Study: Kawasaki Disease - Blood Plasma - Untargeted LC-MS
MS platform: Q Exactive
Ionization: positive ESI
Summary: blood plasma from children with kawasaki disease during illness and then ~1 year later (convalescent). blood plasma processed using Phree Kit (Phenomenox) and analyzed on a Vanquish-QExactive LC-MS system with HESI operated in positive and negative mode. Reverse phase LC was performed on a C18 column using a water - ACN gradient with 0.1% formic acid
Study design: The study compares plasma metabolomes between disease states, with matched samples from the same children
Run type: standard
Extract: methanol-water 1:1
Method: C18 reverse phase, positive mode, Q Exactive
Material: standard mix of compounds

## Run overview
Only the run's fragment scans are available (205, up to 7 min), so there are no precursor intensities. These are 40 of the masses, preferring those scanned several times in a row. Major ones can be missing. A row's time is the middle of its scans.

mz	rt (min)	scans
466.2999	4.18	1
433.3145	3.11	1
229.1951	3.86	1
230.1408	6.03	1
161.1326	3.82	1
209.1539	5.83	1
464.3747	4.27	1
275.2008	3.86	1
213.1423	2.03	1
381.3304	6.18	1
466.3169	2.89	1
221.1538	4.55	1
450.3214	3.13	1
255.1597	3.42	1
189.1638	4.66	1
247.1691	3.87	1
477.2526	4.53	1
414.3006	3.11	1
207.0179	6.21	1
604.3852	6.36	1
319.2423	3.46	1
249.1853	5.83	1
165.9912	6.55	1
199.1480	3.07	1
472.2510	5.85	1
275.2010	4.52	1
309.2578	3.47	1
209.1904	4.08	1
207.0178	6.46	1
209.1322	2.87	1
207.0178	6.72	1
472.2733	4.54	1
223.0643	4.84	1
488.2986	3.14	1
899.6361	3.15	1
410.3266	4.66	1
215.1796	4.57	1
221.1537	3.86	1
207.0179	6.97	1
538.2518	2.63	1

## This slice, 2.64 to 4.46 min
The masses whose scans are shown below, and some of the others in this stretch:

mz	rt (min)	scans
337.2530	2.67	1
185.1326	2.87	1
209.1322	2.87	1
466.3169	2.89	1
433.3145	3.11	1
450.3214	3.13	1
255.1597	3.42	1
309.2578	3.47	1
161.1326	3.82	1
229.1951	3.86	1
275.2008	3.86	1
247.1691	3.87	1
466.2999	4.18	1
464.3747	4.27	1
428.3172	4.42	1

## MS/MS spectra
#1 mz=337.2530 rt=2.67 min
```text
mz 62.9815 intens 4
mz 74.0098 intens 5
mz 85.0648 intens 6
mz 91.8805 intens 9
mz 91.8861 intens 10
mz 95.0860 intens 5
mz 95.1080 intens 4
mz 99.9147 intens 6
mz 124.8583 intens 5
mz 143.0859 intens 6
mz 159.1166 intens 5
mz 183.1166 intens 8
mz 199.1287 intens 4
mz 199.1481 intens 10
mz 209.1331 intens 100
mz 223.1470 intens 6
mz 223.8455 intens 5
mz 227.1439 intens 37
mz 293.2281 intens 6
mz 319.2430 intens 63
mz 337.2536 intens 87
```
Ion formula probably C24H33O+. (p = 0.84).
Peak formulas, by exact mass: 85.0648 C5H9O+; 95.0860 C7H11+; 143.0859 C11H11+; 159.1166 C12H15+; 183.1166 C14H15+; 199.1481 C15H19+; 209.1331 C16H17+; 227.1439 C16H19O+; 319.2430 C24H31+ (H2O lost); 337.2536 C24H33O+ precursor

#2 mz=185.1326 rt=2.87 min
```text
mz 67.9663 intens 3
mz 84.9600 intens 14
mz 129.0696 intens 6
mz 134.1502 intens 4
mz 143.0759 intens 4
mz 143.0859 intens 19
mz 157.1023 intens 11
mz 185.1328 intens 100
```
Ion formula probably C14H17+. This spectrum alone may not be enough to confirm it. (p = 0.84).
Peak formulas, by exact mass: 129.0696 C10H9+ (C4H8 lost); 143.0859 C11H11+ (C3H6 lost); 157.1023 C12H13+ (C2H4 lost); 185.1328 C14H17+ precursor

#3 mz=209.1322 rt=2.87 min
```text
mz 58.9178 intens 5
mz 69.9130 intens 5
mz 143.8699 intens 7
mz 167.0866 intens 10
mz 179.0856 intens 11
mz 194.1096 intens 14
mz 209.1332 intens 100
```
Ion formula probably C16H17+. Possibly formed in the source. (p = 0.72).
Peak formulas, by exact mass: 167.0866 C13H11+ (C3H6 lost); 179.0856 C14H11+ (C2H6 lost); 194.1096 C15H14+•; 209.1332 C16H17+ precursor

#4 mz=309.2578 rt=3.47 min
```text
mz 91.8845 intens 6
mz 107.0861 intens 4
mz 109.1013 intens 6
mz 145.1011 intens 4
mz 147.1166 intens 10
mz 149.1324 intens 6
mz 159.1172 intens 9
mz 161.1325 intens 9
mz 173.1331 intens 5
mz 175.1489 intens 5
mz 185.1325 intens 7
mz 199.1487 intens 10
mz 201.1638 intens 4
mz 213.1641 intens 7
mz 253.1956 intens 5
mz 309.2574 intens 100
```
Ion formula probably C23H33+. This spectrum alone may not be enough to confirm it. (p = 0.68).
Peak formulas, by exact mass: 107.0861 C8H11+; 109.1013 C8H13+; 145.1011 C11H13+; 147.1166 C11H15+; 149.1324 C11H17+; 159.1172 C12H15+; 161.1325 C12H17+; 173.1331 C13H17+; 175.1489 C13H19+; 185.1325 C14H17+; 199.1487 C15H19+; 201.1638 C15H21+; 213.1641 C16H21+ (C7H12 lost); 253.1956 C19H25+ (C4H8 lost); 309.2574 C23H33+ precursor

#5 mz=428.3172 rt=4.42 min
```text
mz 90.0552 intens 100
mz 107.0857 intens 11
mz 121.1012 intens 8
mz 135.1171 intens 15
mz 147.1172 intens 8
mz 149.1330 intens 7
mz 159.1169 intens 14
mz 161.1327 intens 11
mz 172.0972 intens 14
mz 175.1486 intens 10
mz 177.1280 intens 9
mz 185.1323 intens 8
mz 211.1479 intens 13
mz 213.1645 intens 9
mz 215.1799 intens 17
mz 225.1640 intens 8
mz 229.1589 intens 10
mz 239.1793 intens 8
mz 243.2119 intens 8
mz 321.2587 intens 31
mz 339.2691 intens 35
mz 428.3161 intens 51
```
Likely formula C27H45NO5 ([M+H-2H2O]+, ion C27H42NO3+). (p = 0.94). Class: Steroids and steroid derivatives.
Peak formulas, by exact mass: 90.0552 C3H8NO2+; 107.0857 C8H11+; 121.1012 C9H13+; 135.1171 C10H15+; 147.1172 C11H15+; 149.1330 C11H17+; 159.1169 C12H15+; 161.1327 C12H17+; 172.0972 C8H14NO3+; 175.1486 C13H19+; 177.1280 C12H17O+; 185.1323 C14H17+; 211.1479 C16H19+; 213.1645 C16H21+; 215.1799 C16H23+; 225.1640 C17H21+; 229.1589 C16H21O+; 239.1793 C18H23+; 243.2119 C18H27+; 321.2587 C24H33+; 339.2691 C24H35O+ (C3H7NO2 lost); 428.3161 C27H42NO3+ precursor
Structure candidates for C27H45NO5 [M+H-2H2O]+, most likely first: Ala-DCA, CC(NC(=O)CCC(C)C1CCC2C3CCC4CC(O)CCC4(C)C3CC(O)C12C)C(=O)O 14%; Ala-HDCA, CC(NC(=O)CCC(C)C1CCC2C3CC(O)C4CC(O)CCC4(C)C3CCC12C)C(=O)O (in silico) 9%; Alanine conjugated chenodeoxycholic acid, CC(NC(=O)CCC(C)C1CCC2C3C(O)CC4CC(O)CCC4(C)C3CCC12C)C(=O)O 8%; not listed 69%

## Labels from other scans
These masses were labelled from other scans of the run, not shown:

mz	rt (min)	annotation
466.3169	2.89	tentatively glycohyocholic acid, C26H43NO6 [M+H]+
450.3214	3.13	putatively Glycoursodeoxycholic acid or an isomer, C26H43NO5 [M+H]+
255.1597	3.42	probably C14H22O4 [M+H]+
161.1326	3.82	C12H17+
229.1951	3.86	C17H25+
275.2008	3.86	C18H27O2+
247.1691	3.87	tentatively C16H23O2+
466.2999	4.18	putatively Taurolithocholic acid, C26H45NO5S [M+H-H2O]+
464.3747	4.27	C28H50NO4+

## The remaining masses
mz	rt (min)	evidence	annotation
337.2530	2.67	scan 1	tentatively C24H33O+
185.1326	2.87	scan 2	tentatively C14H17+
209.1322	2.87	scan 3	tentatively C16H17+
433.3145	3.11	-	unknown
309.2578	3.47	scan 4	tentatively C23H33+
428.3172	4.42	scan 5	probably C27H45NO5 [M+H-2H2O]+